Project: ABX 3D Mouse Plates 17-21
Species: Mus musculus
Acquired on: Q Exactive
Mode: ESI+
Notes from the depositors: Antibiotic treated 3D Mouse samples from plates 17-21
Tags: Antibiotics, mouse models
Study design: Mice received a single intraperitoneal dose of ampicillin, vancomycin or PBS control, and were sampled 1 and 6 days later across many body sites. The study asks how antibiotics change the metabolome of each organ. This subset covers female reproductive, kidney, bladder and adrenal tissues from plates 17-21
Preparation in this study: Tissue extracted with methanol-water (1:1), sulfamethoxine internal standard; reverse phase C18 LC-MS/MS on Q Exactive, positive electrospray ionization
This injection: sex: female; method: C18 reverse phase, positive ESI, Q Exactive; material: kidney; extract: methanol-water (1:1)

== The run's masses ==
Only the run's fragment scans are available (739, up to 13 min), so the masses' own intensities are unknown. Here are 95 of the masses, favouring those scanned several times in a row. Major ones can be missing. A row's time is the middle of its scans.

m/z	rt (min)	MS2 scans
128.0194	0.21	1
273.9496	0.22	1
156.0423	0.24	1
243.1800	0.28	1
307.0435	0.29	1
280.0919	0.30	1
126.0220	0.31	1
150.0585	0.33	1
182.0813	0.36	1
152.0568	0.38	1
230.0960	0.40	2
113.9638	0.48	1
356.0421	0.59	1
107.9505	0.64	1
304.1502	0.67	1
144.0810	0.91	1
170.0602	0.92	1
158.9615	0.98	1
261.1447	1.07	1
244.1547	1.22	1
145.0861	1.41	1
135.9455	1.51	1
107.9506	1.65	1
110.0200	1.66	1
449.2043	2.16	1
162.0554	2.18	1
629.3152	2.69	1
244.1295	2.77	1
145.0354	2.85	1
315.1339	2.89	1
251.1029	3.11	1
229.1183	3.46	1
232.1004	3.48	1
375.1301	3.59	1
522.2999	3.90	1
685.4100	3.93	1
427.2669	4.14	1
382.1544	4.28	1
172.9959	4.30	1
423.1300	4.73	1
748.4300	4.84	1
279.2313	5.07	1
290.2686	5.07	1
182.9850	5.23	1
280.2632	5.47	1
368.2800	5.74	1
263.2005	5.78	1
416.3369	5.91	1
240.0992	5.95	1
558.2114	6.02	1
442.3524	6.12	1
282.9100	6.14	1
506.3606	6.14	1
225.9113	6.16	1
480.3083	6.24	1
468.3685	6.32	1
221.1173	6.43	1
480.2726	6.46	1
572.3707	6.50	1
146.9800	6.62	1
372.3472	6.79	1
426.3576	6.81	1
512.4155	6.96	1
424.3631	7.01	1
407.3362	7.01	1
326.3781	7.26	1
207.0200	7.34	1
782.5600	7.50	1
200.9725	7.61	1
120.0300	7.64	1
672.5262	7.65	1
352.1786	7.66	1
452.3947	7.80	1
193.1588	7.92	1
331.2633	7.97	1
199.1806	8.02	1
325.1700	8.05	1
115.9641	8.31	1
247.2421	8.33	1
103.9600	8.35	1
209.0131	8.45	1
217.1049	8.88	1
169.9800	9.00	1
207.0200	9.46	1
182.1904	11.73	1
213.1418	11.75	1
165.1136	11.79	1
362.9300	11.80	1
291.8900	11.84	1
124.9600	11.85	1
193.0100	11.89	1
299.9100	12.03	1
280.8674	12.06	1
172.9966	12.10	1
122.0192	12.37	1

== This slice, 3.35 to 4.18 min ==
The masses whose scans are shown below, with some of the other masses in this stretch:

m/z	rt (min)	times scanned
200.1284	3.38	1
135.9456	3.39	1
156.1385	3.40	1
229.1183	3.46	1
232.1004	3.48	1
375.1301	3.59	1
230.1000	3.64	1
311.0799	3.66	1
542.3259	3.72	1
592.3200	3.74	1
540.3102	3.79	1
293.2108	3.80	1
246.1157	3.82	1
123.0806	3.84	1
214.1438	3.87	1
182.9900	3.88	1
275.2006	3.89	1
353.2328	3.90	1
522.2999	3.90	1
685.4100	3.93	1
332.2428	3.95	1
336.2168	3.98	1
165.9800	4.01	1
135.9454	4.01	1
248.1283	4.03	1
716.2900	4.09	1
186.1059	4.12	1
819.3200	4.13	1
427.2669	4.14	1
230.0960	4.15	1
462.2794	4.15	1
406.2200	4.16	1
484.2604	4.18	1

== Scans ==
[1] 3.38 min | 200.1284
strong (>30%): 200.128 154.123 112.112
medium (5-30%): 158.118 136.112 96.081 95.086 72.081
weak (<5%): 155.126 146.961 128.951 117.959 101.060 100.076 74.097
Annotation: Ion C10H18NO3+, likely [M+H]+ of C10H17NO3; structure open.
Possible structures for C10H17NO3 [M+H]+ (probability): 3-methyl-2-[[(Z)-4-oxopent-2-en-2-yl]amino]butanoic acid, CC(=O)C=C(C)NC(C(=O)O)C(C)C: 45%; other: 55%
Fragment ions: 72.081: C4H10N+; 95.086: C7H11+; 96.081: C6H10N+; 112.112: C7H14N+; 136.112: C9H14N+; 154.123: C9H16NO+; 158.118: C8H16NO2+; 200.128: C10H18NO3+ (precursor)

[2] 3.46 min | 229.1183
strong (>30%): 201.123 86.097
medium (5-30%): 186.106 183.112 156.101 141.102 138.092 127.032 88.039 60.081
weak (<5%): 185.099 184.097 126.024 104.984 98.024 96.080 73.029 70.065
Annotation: Composition C10H17N2O4+; not identified further. Likely class: Carboxylic acids and derivatives.
Possible structures (probability): CC(C)CC1NC(=O)C(CC(=O)O)NC1=O as [M+H]+: 12%; Asp-Ile, CCC(C)C(NC(=O)C(N)CC(=O)O)C(=O)O as [M+H-H2O]+: 5%; aspartylleucine, CC(C)CC(NC(=O)C(N)CC(=O)O)C(=O)O as [M+H-H2O]+: 4%; other: 79%
Fragment ions: 60.081: C3H10N+; 86.097: C5H12N+; 88.039: C3H6NO2+; 138.092: C8H12NO+; 141.102: C7H13N2O+; 156.101: C8H14NO2+; 183.112: C9H15N2O2+; 184.097: C9H14NO3+; 201.123: C9H17N2O3+

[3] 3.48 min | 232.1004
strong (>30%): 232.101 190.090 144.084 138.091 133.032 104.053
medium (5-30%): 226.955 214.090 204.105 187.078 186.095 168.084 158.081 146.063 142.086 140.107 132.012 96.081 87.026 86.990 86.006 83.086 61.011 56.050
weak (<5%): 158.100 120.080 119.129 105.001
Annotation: Best ion formula, uncertain: C10H18NO3S+. Likely class: Carboxylic acids and derivatives.
Possible structures for C10H17NO3S [M+H]+ (probability): CSCCC(NC(C)=CC(C)=O)C(=O)O (in silico): 19%; other: 81%
Fragment ions: 56.050: C3H6N+; 61.011: C2H5S+; 83.086: C6H11+; 86.006: C3H4NS+; 86.990: C3H3OS+; 87.026: C4H7S+; 96.081: C6H10N+; 104.053: C4H10NS+; 105.001: C3H5O2S+; 120.080: C8H10N+; 132.012: C4H6NO2S+; 133.032: C5H9O2S+; 138.091: C8H12NO+; 140.107: C8H14NO+; 142.086: C7H12NO2+; 144.084: C7H14NS+; 146.063: C6H12NOS+; 158.081: C7H12NO3+; 158.100: C8H16NS+; 168.084: C9H14NS+; 186.095: C9H16NOS+; 187.078: C9H15O2S+; 190.090: C8H16NO2S+; 204.105: C9H18NO2S+; 214.090: C10H16NO2S+; 232.101: C10H18NO3S+ (precursor)

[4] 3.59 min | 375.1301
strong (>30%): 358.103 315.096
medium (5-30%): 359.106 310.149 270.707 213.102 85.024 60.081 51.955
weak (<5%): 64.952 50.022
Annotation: Ranked ion formulas (unconfirmed): C20H24ClN2OS+ 0.47. Mass differences fit NH3 to 358.103. By mass alone: 60.081 C3H10N+.

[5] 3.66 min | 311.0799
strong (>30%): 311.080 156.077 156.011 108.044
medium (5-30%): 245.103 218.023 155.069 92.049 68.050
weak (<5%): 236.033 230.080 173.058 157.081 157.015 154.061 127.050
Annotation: [M+H]+, C12H14N4O4S, Nc1ccc(S(=O)(=O)Nc2cc(OC)nc(OC)n2)cc1, Sulfadimethoxine [level 2] Alternative with the same formula: Sulfadoxine (COc1ncnc(NS(=O)(=O)c2ccc(N)cc2)c1OC). (Benzenoids / Benzene and substituted derivatives).
Fragment ions: 92.049: C6H6N+; 108.044: C6H6NO+; 127.050: C5H7N2O2+; 154.061: C6H8N3O2+; 156.011: C6H6NO2S+; 156.077: C6H10N3O2+; 218.023: C6H8N3O4S+; 245.103: C12H13N4O2+; 311.080: C12H15N4O4S+ (precursor)

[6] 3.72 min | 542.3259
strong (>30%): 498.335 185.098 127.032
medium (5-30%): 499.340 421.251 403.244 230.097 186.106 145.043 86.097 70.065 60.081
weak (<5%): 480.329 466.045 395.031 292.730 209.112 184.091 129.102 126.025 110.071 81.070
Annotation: Mass differences fit CO2 to 498.335. By mass alone: 86.097 C5H12N+, 70.065 C4H8N+, 60.081 C3H10N+.

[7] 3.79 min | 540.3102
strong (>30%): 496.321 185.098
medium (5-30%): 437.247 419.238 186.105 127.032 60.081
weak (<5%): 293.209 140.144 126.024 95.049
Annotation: Mass differences fit CO2 to 496.321. By mass alone: 60.081 C3H10N+.

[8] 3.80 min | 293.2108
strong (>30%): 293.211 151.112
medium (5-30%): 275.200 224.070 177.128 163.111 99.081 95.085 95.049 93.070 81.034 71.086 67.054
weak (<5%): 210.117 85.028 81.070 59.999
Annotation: Composition C18H29O3+; not identified further.
Fragment ions: 67.054: C5H7+; 71.086: C5H11+; 81.034: C5H5O+; 81.070: C6H9+; 85.028: C4H5O2+; 93.070: C7H9+; 95.049: C6H7O+; 95.085: C7H11+; 99.081: C6H11O+; 151.112: C10H15O+; 163.111: C11H15O+; 177.128: C12H17O+; 275.200: C18H27O2+; 293.211: C18H29O3+ (precursor)

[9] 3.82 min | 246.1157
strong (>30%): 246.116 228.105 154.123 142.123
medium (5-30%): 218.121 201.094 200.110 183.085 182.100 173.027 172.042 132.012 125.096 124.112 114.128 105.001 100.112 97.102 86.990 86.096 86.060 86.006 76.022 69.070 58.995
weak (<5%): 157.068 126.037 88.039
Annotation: Composition C11H20NO3S+; not identified further.
Fragment ions: 58.995: C2H3S+; 69.070: C5H9+; 76.022: C2H6NS+; 86.006: C3H4NS+; 86.060: C4H8NO+; 86.096: C5H12N+; 86.990: C3H3OS+; 88.039: C3H6NO2+; 97.102: C7H13+; 100.112: C6H14N+; 105.001: C3H5O2S+; 114.128: C7H16N+; 124.112: C8H14N+; 125.096: C8H13O+; 126.037: C6H8NS+; 132.012: C4H6NO2S+; 142.123: C8H16NO+; 154.123: C9H16NO+; 157.068: C8H13OS+; 172.042: C7H10NO2S+; 173.027: C7H9O3S+; 182.100: C10H16NS+; 183.085: C10H15OS+; 200.110: C10H18NOS+; 201.094: C10H17O2S+; 218.121: C10H20NO2S+; 228.105: C11H18NO2S+; 246.116: C11H20NO3S+ (precursor)

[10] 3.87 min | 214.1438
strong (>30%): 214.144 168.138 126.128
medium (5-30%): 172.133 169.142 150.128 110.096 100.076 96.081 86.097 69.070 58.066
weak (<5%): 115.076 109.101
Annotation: Ion C11H20NO3+, likely [M+H]+ of C11H19NO3; structure open. Likely class: Carboxylic acids and derivatives.
Possible structures for C11H19NO3 [M+H]+ (probability): 4-methyl-2-[[(Z)-4-oxopent-2-en-2-yl]amino]pentanoic acid, CC(=O)C=C(C)NC(CC(C)C)C(=O)O: 30%; CCC(C)C(NC(C)=CC(C)=O)C(=O)O (in silico): 3%; other: 67%
Fragment ions: 58.066: C3H8N+; 69.070: C5H9+; 86.097: C5H12N+; 96.081: C6H10N+; 100.076: C5H10NO+; 110.096: C7H12N+; 115.076: C6H11O2+; 126.128: C8H16N+; 150.128: C10H16N+; 168.138: C10H18NO+; 172.133: C9H18NO2+; 214.144: C11H20NO3+ (precursor)

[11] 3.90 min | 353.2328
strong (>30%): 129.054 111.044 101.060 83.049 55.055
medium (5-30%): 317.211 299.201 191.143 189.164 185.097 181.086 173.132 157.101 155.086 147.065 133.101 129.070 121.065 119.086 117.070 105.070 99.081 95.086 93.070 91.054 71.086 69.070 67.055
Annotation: Composition C20H33O5+; not identified further.
Fragment ions: 55.055: C4H7+; 67.055: C5H7+; 69.070: C5H9+; 71.086: C5H11+; 83.049: C5H7O+; 91.054: C7H7+; 93.070: C7H9+; 95.086: C7H11+; 99.081: C6H11O+; 101.060: C5H9O2+; 105.070: C8H9+; 111.044: C6H7O2+; 117.070: C9H9+; 119.086: C9H11+; 121.065: C8H9O+; 129.054: C6H9O3+; 129.070: C10H9+; 133.101: C10H13+; 147.065: C6H11O4+; 155.086: C12H11+; 157.101: C12H13+; 173.132: C13H17+; 181.086: C10H13O3+; 185.097: C13H13O+; 189.164: C14H21+; 191.143: C13H19O+; 299.201: C20H27O2+; 317.211: C20H29O3+

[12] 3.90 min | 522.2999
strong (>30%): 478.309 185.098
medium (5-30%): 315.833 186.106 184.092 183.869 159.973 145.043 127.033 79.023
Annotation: Ranked ion formulas (unconfirmed): C27H44N3O5S+ 0.13. Mass differences fit CO2 to 478.309.

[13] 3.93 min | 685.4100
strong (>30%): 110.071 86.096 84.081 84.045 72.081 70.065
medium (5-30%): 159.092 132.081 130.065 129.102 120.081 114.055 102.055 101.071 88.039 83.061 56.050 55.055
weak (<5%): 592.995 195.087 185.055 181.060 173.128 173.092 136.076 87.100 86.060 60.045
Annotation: By mass alone: 159.092 C10H11N2+, 132.081 C9H10N+, 130.065 C9H8N+, 129.102 C6H13N2O+, 120.081 C8H10N+, 114.055 C5H8NO2+, 110.071 C5H8N3+, 102.055 C4H8NO2+, 101.071 C4H9N2O+, 88.039 C3H6NO2+, 86.096 C5H12N+, 84.081 C5H10N+, 84.045 C4H6NO+, 83.061 C4H7N2+, 72.081 C4H10N+, 70.065 C4H8N+, 56.050 C3H6N+, 55.055 C4H7+.

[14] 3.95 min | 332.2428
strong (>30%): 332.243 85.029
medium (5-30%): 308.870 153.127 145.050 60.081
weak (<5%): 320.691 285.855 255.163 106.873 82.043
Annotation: Fragments are those of a acylcarnitine. Mass fits CAR 10:0;O, C17H33NO5, as [M+H]+. Only the carbons, unsaturation and extra oxygens of the chain are known.
Fragment ions: 60.081: C3H10N+; 85.029: C4H5O2+; 145.050: C6H9O4+; 153.127: C10H17O+; 332.243: C17H34NO5+ (precursor)

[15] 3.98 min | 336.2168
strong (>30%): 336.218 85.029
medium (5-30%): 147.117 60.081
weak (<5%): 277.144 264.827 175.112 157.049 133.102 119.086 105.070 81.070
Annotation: Composition C19H30NO4+; not identified further. Likely class: Fatty Acyls.
Fragment ions: 60.081: C3H10N+; 85.029: C4H5O2+; 119.086: C9H11+; 147.117: C11H15+; 277.144: C16H21O4+; 336.218: C19H30NO4+ (precursor)

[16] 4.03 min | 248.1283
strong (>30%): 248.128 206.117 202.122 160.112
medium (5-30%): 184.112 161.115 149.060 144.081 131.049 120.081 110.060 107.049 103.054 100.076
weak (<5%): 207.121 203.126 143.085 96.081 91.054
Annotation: Ion C14H18NO3+, likely [M+H]+ of C14H17NO3; structure open. Likely class: Carboxylic acids and derivatives.
Possible structures for C14H17NO3 [M+H]+ (probability): 2-(4-oxopent-2-en-2-ylamino)-3-phenylpropanoic acid, CC(=O)C=C(C)NC(Cc1ccccc1)C(=O)O: 44%; other: 56%
Fragment ions: 91.054: C7H7+; 100.076: C5H10NO+; 103.054: C8H7+; 107.049: C7H7O+; 110.060: C6H8NO+; 120.081: C8H10N+; 131.049: C9H7O+; 143.085: C11H11+; 144.081: C10H10N+; 149.060: C9H9O2+; 160.112: C11H14N+; 184.112: C13H14N+; 202.122: C13H16NO+; 206.117: C12H16NO2+; 248.128: C14H18NO3+ (precursor)

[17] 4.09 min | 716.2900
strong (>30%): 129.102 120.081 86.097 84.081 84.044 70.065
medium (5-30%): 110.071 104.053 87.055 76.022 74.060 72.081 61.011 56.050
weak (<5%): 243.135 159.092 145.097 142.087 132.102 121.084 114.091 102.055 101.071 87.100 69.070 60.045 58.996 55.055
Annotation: By mass alone: 129.102 C6H13N2O+, 120.081 C8H10N+, 110.071 C5H8N3+, 87.055 C3H7N2O+, 86.097 C5H12N+, 84.081 C5H10N+, 84.044 C4H6NO+, 74.060 C3H8NO+, 72.081 C4H10N+, 70.065 C4H8N+, 56.050 C3H6N+.

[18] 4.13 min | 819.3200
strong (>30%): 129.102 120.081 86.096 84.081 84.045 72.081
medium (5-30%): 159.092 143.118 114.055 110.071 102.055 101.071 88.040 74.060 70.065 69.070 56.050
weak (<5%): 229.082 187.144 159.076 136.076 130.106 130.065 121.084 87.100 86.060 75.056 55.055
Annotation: By mass alone: 159.092 C10H11N2+, 143.118 C7H15N2O+, 129.102 C6H13N2O+, 120.081 C8H10N+, 114.055 C5H8NO2+, 110.071 C5H8N3+, 102.055 C4H8NO2+, 101.071 C4H9N2O+, 88.040 C3H6NO2+, 86.096 C5H12N+, 84.081 C5H10N+, 84.045 C4H6NO+, 74.060 C3H8NO+, 72.081 C4H10N+, 70.065 C4H8N+, 69.070 C5H9+, 56.050 C3H6N+.

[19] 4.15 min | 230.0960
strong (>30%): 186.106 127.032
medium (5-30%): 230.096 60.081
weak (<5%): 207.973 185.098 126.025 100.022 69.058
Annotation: C9H16N3O2S, seen as [M]+. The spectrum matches Ergothioneine, C[N+](C)(C)C(Cc1c[nH]c(=S)[nH]1)C(=O)O (MSI level 2). Regioisomers cannot be ruled out by MS2. Compound class: Organic acids and derivatives > Carboxylic acids and derivatives.
Fragment ions: 60.081: C3H10N+ protonated trimethylamine; 127.032: C5H7N2S+; 186.106: C8H16N3S+; 230.096: C9H16N3O2S+ (precursor)

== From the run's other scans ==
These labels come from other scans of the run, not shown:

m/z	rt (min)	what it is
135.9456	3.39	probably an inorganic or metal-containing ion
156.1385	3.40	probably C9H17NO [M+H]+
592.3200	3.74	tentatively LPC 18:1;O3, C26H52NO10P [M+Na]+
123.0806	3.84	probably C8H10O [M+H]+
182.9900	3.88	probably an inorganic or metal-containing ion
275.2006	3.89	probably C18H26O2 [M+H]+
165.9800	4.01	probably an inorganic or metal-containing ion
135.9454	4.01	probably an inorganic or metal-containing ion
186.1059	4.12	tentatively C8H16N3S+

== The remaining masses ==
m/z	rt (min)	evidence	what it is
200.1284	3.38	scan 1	probably C10H17NO3 [M+H]+
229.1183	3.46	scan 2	C10H17N2O4+
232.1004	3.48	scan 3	tentatively C10H18NO3S+
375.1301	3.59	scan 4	no label
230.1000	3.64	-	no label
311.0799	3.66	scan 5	putatively Sulfadimethoxine or an isomer, C12H14N4O4S [M+H]+, often an added standard
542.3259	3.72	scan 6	no label
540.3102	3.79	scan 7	no label
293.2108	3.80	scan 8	C18H29O3+
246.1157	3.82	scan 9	C11H20NO3S+
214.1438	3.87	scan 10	probably C11H19NO3 [M+H]+
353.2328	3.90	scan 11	C20H33O5+
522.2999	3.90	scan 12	no label
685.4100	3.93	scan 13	no label
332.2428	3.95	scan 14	CAR 10:0;O, C17H33NO5 [M+H]+
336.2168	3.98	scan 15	C19H30NO4+
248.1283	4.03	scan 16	probably C14H17NO3 [M+H]+
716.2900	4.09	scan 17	no label
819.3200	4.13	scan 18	no label
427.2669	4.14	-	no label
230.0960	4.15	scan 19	putatively Ergothioneine, C9H16N3O2S [M]+
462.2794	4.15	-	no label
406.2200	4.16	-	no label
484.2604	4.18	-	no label